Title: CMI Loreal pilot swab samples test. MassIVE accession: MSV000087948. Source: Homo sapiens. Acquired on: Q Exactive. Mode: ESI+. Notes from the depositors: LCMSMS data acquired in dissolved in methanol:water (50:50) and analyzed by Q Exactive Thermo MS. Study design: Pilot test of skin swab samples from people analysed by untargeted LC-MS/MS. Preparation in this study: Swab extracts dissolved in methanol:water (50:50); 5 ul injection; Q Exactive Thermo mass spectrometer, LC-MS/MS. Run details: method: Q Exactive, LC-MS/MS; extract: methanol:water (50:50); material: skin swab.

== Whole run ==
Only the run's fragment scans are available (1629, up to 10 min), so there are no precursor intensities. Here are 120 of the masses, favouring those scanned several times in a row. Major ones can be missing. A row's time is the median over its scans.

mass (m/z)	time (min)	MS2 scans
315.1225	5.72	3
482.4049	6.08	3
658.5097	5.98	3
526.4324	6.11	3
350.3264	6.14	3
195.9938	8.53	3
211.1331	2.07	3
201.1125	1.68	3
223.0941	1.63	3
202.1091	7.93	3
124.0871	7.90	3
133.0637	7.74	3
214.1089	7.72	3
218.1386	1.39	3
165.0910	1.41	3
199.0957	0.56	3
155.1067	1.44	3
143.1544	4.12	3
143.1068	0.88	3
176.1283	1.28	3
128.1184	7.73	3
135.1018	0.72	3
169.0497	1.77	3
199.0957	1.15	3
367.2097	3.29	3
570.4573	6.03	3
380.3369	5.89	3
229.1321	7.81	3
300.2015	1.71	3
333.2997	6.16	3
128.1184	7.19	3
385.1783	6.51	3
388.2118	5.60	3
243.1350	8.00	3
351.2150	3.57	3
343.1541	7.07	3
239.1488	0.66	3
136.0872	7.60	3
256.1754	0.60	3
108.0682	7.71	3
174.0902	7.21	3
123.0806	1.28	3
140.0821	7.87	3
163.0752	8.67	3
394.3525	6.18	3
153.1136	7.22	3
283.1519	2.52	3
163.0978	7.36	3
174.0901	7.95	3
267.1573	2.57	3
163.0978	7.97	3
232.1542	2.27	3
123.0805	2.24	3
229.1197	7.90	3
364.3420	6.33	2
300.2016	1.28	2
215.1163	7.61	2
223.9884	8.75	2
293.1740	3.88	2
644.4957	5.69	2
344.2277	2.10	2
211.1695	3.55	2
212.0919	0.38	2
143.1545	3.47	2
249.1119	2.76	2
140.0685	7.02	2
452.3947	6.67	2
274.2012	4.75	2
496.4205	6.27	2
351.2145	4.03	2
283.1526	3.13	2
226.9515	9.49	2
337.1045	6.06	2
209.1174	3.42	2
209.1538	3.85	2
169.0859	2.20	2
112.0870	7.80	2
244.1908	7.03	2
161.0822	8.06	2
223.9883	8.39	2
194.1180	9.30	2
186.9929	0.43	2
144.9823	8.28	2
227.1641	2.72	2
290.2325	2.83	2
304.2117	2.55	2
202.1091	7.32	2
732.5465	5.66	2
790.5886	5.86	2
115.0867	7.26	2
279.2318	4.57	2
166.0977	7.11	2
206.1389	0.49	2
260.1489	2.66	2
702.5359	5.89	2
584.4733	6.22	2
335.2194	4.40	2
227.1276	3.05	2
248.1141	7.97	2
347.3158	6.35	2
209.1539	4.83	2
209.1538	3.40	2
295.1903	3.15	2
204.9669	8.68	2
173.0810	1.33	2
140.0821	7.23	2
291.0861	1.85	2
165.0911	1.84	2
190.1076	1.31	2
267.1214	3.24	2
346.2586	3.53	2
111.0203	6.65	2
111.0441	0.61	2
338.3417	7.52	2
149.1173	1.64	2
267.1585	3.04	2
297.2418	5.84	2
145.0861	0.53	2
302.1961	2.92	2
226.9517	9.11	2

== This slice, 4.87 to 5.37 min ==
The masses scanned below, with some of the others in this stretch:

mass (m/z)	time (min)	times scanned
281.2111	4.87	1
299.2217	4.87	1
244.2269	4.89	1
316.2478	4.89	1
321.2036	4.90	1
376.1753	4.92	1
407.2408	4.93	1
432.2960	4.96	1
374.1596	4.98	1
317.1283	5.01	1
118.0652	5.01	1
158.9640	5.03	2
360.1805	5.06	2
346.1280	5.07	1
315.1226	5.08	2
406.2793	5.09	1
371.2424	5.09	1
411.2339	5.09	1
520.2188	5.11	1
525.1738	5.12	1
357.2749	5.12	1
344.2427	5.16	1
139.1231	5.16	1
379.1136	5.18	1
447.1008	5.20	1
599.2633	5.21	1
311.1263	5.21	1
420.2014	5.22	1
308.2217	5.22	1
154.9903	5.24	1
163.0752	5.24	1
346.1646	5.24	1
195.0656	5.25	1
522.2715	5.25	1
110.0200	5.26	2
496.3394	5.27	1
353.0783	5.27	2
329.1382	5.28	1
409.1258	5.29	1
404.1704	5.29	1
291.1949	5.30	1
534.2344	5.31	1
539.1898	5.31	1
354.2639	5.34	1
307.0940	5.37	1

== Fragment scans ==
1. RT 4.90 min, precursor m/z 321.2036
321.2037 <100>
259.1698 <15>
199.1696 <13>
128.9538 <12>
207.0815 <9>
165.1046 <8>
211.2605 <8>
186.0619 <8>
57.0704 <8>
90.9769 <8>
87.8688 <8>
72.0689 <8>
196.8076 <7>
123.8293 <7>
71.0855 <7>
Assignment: The ion is C17H30NaO4+. This ion alone may not settle the call.

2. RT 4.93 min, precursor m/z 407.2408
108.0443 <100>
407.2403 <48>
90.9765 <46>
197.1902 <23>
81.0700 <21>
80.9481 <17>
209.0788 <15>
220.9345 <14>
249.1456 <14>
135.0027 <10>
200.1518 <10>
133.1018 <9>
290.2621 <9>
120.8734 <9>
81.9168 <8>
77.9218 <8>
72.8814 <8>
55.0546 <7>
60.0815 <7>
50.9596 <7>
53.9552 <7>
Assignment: Small ions: 133.1018 C10H13+, 108.0443 C6H6NO+, 81.0700 C6H9+, 60.0815 C3H10N+, 55.0546 C4H7+.

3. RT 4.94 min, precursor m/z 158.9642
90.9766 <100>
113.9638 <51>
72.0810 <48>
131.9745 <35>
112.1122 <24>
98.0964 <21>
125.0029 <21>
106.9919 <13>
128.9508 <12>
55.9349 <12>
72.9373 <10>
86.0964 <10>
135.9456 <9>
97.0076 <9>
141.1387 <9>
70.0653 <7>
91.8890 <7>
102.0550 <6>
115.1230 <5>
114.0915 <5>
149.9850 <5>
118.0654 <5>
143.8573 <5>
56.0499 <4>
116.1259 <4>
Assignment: Unassigned.

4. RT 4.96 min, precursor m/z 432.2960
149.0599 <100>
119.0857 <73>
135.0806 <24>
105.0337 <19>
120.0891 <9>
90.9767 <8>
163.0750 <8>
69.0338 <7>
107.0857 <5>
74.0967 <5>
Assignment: Formula candidates: C22H42NO7+, score 0.55. If C22H42NO7+: peaks explained: 163.0750 C10H11O2+, 149.0599 C9H9O2+, 135.0806 C9H11O+, 119.0857 C9H11+, 107.0857 C8H11+, 105.0337 C7H5O+, 74.0967 C4H12N+, 69.0338 C4H5O+.

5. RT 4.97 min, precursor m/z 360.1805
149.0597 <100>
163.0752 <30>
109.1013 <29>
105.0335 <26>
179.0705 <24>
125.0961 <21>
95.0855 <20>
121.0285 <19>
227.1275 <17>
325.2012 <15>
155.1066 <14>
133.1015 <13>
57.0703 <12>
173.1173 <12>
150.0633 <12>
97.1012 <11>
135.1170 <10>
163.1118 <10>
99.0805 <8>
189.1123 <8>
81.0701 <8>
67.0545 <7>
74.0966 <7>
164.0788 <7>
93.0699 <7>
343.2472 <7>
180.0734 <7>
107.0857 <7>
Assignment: Tentative composition C20H26NO5+. Estimated probability 0.84.
Annotated peaks: 57.0703 C4H9+; 67.0545 C5H7+; 74.0966 C4H12N+; 81.0701 C6H9+; 93.0699 C7H9+; 95.0855 C7H11+; 97.1012 C7H13+; 99.0805 C6H11O+; 105.0335 C7H5O+; 107.0857 C8H11+; 109.1013 C8H13+; 121.0285 C7H5O2+; 125.0961 C8H13O+; 133.1015 C10H13+; 135.1170 C10H15+; 149.0597 C9H9O2+; 155.1066 C9H15O2+; 163.0752 C10H11O2+; 163.1118 C11H15O+; 173.1173 C9H17O3+; 179.0705 C10H11O3+; 189.1123 C9H17O4+; 227.1275 C12H19O4+

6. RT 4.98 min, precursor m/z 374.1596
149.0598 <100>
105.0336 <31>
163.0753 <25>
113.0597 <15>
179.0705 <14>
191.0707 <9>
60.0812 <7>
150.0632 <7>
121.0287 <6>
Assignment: Ion C20H24NO6+, likely [M+NH4]+ of C20H20O6; structure open. Estimated probability 0.87.
Annotated peaks: 105.0336 C7H5O+; 113.0597 C6H9O2+; 121.0287 C7H5O2+; 149.0598 C9H9O2+; 163.0753 C10H11O2+; 179.0705 C10H11O3+; 191.0707 C11H11O3+

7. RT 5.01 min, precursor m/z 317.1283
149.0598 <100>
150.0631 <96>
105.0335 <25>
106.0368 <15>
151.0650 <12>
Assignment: Formula candidates: C12H21N4O4S+, score 0.19.

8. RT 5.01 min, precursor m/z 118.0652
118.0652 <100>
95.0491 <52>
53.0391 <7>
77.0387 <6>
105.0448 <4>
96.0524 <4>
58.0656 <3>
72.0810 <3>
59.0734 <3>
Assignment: Tentative composition C8H8N+.

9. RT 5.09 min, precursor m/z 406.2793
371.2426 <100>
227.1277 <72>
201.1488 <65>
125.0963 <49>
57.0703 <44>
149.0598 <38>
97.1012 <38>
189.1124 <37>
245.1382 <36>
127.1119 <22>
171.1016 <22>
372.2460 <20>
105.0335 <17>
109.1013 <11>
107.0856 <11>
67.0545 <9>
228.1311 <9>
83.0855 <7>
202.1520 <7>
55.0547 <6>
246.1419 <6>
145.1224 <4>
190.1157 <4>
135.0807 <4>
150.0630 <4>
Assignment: Tentative composition C20H40NO7+.
Annotated peaks: 55.0547 C4H7+; 57.0703 C4H9+; 67.0545 C5H7+; 83.0855 C6H11+; 97.1012 C7H13+; 105.0335 C7H5O+; 107.0856 C8H11+; 109.1013 C8H13+; 125.0963 C8H13O+; 127.1119 C8H15O+; 135.0807 C9H11O+; 145.1224 C8H17O2+; 149.0598 C9H9O2+; 171.1016 C9H15O3+; 189.1124 C9H17O4+; 201.1488 C11H21O3+; 245.1382 C12H21O5+; 371.2426 C20H35O6+

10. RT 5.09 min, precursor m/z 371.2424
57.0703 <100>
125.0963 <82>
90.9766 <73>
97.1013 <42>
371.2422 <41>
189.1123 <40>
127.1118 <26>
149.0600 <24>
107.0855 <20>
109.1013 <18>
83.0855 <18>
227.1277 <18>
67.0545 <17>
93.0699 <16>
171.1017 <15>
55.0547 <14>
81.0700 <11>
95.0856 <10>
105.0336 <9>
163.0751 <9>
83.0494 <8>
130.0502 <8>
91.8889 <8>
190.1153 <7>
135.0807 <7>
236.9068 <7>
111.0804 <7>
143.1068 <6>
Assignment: Tentative composition C20H35O6+. Estimated probability 0.88.
Annotated peaks: 55.0547 C4H7+; 57.0703 C4H9+; 67.0545 C5H7+; 81.0700 C6H9+; 83.0494 C5H7O+; 83.0855 C6H11+; 93.0699 C7H9+; 95.0856 C7H11+; 97.1013 C7H13+; 105.0336 C7H5O+; 107.0855 C8H11+; 109.1013 C8H13+; 111.0804 C7H11O+; 125.0963 C8H13O+; 127.1118 C8H15O+; 135.0807 C9H11O+; 143.1068 C8H15O2+; 149.0600 C9H9O2+; 163.0751 C10H11O2+; 171.1017 C9H15O3+; 189.1123 C9H17O4+; 227.1277 C12H19O4+; 371.2422 C20H35O6+ (precursor)

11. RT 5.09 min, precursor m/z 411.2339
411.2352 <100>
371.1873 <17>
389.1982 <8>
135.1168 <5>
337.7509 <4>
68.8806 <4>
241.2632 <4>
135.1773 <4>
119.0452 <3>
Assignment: Tentative composition C20H36NaO7+. This ion alone may not settle the call.

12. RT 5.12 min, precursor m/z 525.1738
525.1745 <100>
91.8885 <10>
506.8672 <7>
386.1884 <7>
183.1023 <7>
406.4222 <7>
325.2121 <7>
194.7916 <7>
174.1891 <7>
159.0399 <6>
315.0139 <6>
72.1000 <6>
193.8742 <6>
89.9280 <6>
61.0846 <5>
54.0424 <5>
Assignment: The ion is C26H30NaO10+. This ion alone may not settle the call.

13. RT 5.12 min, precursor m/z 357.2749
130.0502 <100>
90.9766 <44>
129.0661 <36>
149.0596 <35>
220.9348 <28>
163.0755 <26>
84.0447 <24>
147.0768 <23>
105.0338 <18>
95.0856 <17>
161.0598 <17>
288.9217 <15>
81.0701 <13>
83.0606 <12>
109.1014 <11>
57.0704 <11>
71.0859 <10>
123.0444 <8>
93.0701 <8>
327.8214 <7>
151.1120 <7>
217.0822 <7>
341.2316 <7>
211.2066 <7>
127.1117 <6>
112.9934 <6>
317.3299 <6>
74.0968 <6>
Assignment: Likely Gln-C14:0, CCCCCCCCCCCCCC(=O)NC(CCC(N)=O)C(=O)O or a close isomer (C19H36N2O4, [M+H]+). Estimated probability 0.75. Likely class: Carboxylic acids and derivatives.
Annotated peaks: 57.0704 C4H9+; 71.0859 C5H11+; 74.0968 C4H12N+; 81.0701 C6H9+; 83.0606 C4H7N2+; 84.0447 C4H6NO+; 93.0701 C7H9+; 95.0856 C7H11+; 105.0338 C7H5O+; 109.1014 C8H13+; 123.0444 C7H7O2+; 127.1117 C8H15O+; 129.0661 C5H9N2O2+; 130.0502 C5H8NO3+; 147.0768 C5H11N2O3+; 149.0596 C9H9O2+; 151.1120 C10H15O+; 161.0598 C10H9O2+; 163.0755 C10H11O2+; 211.2066 C14H27O+

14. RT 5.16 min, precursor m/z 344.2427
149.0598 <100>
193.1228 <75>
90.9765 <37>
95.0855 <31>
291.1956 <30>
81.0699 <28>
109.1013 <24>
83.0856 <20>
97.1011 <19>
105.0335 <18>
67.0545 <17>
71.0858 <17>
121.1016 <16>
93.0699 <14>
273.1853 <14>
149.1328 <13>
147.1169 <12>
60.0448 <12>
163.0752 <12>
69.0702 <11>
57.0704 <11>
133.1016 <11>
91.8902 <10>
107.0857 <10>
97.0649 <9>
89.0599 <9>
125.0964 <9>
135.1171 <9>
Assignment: Tentative composition C18H34NO5+. Estimated probability 0.63.
Annotated peaks: 57.0704 C4H9+; 67.0545 C5H7+; 69.0702 C5H9+; 71.0858 C5H11+; 81.0699 C6H9+; 83.0856 C6H11+; 93.0699 C7H9+; 95.0855 C7H11+; 97.0649 C6H9O+; 97.1011 C7H13+; 105.0335 C7H5O+; 107.0857 C8H11+; 109.1013 C8H13+; 121.1016 C9H13+; 125.0964 C8H13O+; 133.1016 C10H13+; 135.1171 C10H15+; 147.1169 C11H15+; 149.0598 C9H9O2+; 149.1328 C11H17+; 163.0752 C10H11O2+; 273.1853 C18H25O2+; 291.1956 C18H27O3+

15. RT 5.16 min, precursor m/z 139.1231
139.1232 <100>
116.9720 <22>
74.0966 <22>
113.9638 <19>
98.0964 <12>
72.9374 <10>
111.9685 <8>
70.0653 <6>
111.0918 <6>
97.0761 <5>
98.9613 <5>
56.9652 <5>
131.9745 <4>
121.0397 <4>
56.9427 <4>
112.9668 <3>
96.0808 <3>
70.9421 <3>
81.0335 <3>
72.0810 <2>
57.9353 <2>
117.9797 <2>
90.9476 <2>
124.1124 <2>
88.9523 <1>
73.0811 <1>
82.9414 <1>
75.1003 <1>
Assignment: Tentative composition C8H15N2+. The call may need more than this one scan.

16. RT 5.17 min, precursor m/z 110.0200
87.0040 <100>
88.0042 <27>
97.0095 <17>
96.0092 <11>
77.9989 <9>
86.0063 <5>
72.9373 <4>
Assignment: Likely inorganic or metal-containing ion. Estimated probability 0.91.

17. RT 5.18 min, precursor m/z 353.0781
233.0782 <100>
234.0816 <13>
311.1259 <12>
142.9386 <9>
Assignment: The ion is C18H18KO5+. This ion alone may not settle the call. Some main peaks are unassigned, so the spectrum may be mixed.

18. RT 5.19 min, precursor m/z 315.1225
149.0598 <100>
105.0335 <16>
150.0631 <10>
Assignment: Tentatively Diethylene glycol dibenzoate, O=C(OCCOCCOC(=O)c1ccccc1)c1ccccc1 (C18H18O5, [M+H]+). Estimated probability 0.56.
Candidates for C18H18O5 [M+H]+, with the chance of each: Diethylene glycol dibenzoate, O=C(OCCOCCOC(=O)c1ccccc1)c1ccccc1 56%; something else 44%
Annotated peaks: 105.0335 C7H5O+; 149.0598 C9H9O2+

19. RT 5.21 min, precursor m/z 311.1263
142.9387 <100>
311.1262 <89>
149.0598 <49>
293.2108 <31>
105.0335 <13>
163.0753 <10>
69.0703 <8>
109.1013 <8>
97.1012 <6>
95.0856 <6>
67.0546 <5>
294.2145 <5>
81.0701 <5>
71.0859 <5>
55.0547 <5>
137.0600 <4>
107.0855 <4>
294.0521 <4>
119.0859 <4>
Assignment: Small ions: 109.1013 C8H13+, 97.1012 C7H13+, 95.0856 C7H11+, 69.0703 C5H9+, 67.0546 C5H7+.

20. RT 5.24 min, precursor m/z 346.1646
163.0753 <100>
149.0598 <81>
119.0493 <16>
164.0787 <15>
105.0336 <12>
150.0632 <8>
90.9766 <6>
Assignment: [M+NH4]+ of C19H20O5; a weak lead is 2-(2-benzoyloxyethoxy)ethyl 4-methylbenzoate, Cc1ccc(C(=O)OCCOCCOC(=O)c2ccccc2)cc1 or something close to it. Estimated probability 0.51. Likely class: Benzene and substituted derivatives.
Candidates for C19H20O5 [M+NH4]+, with the chance of each: 2-(2-benzoyloxyethoxy)ethyl 4-methylbenzoate, Cc1ccc(C(=O)OCCOCCOC(=O)c2ccccc2)cc1 39%; Cc1cccc(C(=O)OCCOCCOC(=O)c2ccccc2)c1 (in silico) 4%; something else 57%
Annotated peaks: 105.0336 C7H5O+; 119.0493 C8H7O+; 149.0598 C9H9O2+; 163.0753 C10H11O2+

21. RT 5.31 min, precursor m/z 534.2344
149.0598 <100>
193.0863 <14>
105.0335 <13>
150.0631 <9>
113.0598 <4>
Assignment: Ion C27H36NO10+, likely [M+NH4]+ of C27H32O10; structure open. Estimated probability 0.97. Likely class: Benzene and substituted derivatives.
Candidates for C27H32O10 [M+NH4]+, with the chance of each: O=C(CCCC(=O)OCCOCCOC(=O)c1ccccc1)OCCOCCOC(=O)c1ccccc1 (in silico) 20%; something else 80%
Annotated peaks: 105.0335 C7H5O+; 113.0598 C6H9O2+; 149.0598 C9H9O2+; 193.0863 C11H13O3+

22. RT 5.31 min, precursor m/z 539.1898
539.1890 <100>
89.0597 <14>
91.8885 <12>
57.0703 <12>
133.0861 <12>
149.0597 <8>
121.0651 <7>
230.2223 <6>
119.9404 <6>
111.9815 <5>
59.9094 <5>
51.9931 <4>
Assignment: Appears at about the same time as scan 21, and the two masses fit one molecule, C27H32O10, as [M+NH4]+ there and [M+Na]+ here. That would make the ion C27H32NaO10+.
Annotated peaks: 57.0703 C4H9+; 89.0597 C4H9O2+; 121.0651 C8H9O+; 133.0861 C6H13O3+; 149.0597 C9H9O2+; 539.1890 C27H32NaO10+ (precursor)

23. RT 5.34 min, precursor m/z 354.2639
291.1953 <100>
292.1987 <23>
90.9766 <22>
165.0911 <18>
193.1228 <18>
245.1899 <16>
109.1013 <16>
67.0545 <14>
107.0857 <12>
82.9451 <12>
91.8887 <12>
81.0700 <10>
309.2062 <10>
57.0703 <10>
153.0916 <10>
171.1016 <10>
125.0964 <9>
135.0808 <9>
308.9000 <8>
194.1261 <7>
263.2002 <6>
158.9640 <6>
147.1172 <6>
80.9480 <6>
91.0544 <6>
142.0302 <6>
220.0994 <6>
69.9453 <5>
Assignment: Ion C20H36NO4+, likely [M+NH4]+ of C20H32O4; structure open. Estimated probability 0.93. Likely class: Fatty Acyls.
Candidates for C20H32O4 [M+NH4]+, with the chance of each: CCCCCc1ccc(C(=O)CCCCCCCC(=O)OCC)o1 (in silico) 11%; something else 89%
Annotated peaks: 57.0703 C4H9+; 67.0545 C5H7+; 81.0700 C6H9+; 91.0544 C7H7+; 107.0857 C8H11+; 109.1013 C8H13+; 125.0964 C8H13O+; 135.0808 C9H11O+; 147.1172 C11H15+; 153.0916 C9H13O2+; 165.0911 C10H13O2+; 171.1016 C9H15O3+; 193.1228 C12H17O2+; 245.1899 C17H25O+; 263.2002 C17H27O2+; 291.1953 C18H27O3+; 309.2062 C18H29O4+

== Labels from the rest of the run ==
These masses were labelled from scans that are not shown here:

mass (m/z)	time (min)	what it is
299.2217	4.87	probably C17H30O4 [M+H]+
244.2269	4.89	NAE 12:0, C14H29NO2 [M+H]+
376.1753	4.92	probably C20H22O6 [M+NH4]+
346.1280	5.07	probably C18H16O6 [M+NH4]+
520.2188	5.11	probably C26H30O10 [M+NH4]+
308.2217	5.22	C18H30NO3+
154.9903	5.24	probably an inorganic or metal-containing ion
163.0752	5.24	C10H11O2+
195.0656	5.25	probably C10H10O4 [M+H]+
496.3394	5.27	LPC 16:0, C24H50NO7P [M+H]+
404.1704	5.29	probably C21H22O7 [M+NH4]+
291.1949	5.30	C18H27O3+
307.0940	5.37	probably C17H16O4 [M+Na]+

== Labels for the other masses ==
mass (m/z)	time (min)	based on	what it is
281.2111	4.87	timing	probably [M+H-H2O]+ of the molecule that gives 299.2217 (C17H30O4)
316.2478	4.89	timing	probably [M+NH4]+ of the molecule that gives 299.2217 (C17H30O4)
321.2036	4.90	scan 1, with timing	probably [M+Na]+ of the molecule that gives 299.2217 (C17H30O4)
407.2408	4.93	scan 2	not assigned
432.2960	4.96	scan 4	not assigned
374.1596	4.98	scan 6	probably C20H20O6 [M+NH4]+
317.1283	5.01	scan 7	not assigned
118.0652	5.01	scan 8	tentatively C8H8N+
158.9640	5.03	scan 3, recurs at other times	not assigned (perhaps background, or a peak's tail)
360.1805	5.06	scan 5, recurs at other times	tentatively C20H26NO5+ (perhaps background, or a peak's tail)
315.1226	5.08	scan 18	tentatively Diethylene glycol dibenzoate, C18H18O5 [M+H]+, usually a lab contaminant
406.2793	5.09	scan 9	tentatively C20H40NO7+
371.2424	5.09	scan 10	tentatively C20H35O6+
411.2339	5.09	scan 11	tentatively C20H36NaO7+
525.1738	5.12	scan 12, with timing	probably [M+Na]+ of the molecule that gives 520.2188 (C26H30O10)
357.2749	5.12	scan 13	likely Gln-C14:0 or an isomer, C19H36N2O4 [M+H]+
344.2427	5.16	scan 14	tentatively C18H34NO5+
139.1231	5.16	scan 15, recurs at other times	tentatively C8H15N2+ (perhaps background, or a peak's tail)
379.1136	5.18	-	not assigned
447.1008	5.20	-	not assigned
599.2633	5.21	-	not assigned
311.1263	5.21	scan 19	not assigned
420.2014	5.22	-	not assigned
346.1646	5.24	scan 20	tentatively 2-(2-benzoyloxyethoxy)ethyl 4-methylbenzoate or an isomer, C19H20O5 [M+NH4]+, usually a lab contaminant
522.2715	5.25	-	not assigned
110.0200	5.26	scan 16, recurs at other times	probably an inorganic or metal-containing ion (perhaps background, or a peak's tail)
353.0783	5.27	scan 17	probably C18H18KO5+ (the spectrum may be mixed)
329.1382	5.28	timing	probably [M+H]+ of the molecule that gives 346.1646 (tentatively 2-(2-benzoyloxyethoxy)ethyl 4-methylbenzoate or an isomer), usually a lab contaminant
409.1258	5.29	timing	probably [M+Na]+ of the molecule that gives 404.1704 (C21H22O7)
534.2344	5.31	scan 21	probably C27H32O10 [M+NH4]+
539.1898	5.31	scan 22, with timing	probably [M+Na]+ of the molecule that gives 534.2344 (C27H32O10)
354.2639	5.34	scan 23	probably C20H32O4 [M+NH4]+

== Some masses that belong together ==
- At 4.87 min, 4 masses probably come from one molecule, C17H30O4: 299.2217 [M+H]+, 321.2036 [M+Na]+, 316.2478 [M+NH4]+ and 281.2111 [M+H-H2O]+.
- At 5.11 min, 2 masses probably come from one molecule, C26H30O10: 520.2188 [M+NH4]+ and 525.1738 [M+Na]+.
- At 5.24 min, 2 masses probably come from one molecule, tentatively 2-(2-benzoyloxyethoxy)ethyl 4-methylbenzoate or an isomer (C19H20O5), usually a lab contaminant: 346.1646 [M+NH4]+ and 329.1382 [M+H]+.
- At 5.29 min, 2 masses probably come from one molecule, C21H22O7: 404.1704 [M+NH4]+ and 409.1258 [M+Na]+.
- At 5.31 min, 2 masses probably come from one molecule, C27H32O10: 534.2344 [M+NH4]+ and 539.1898 [M+Na]+.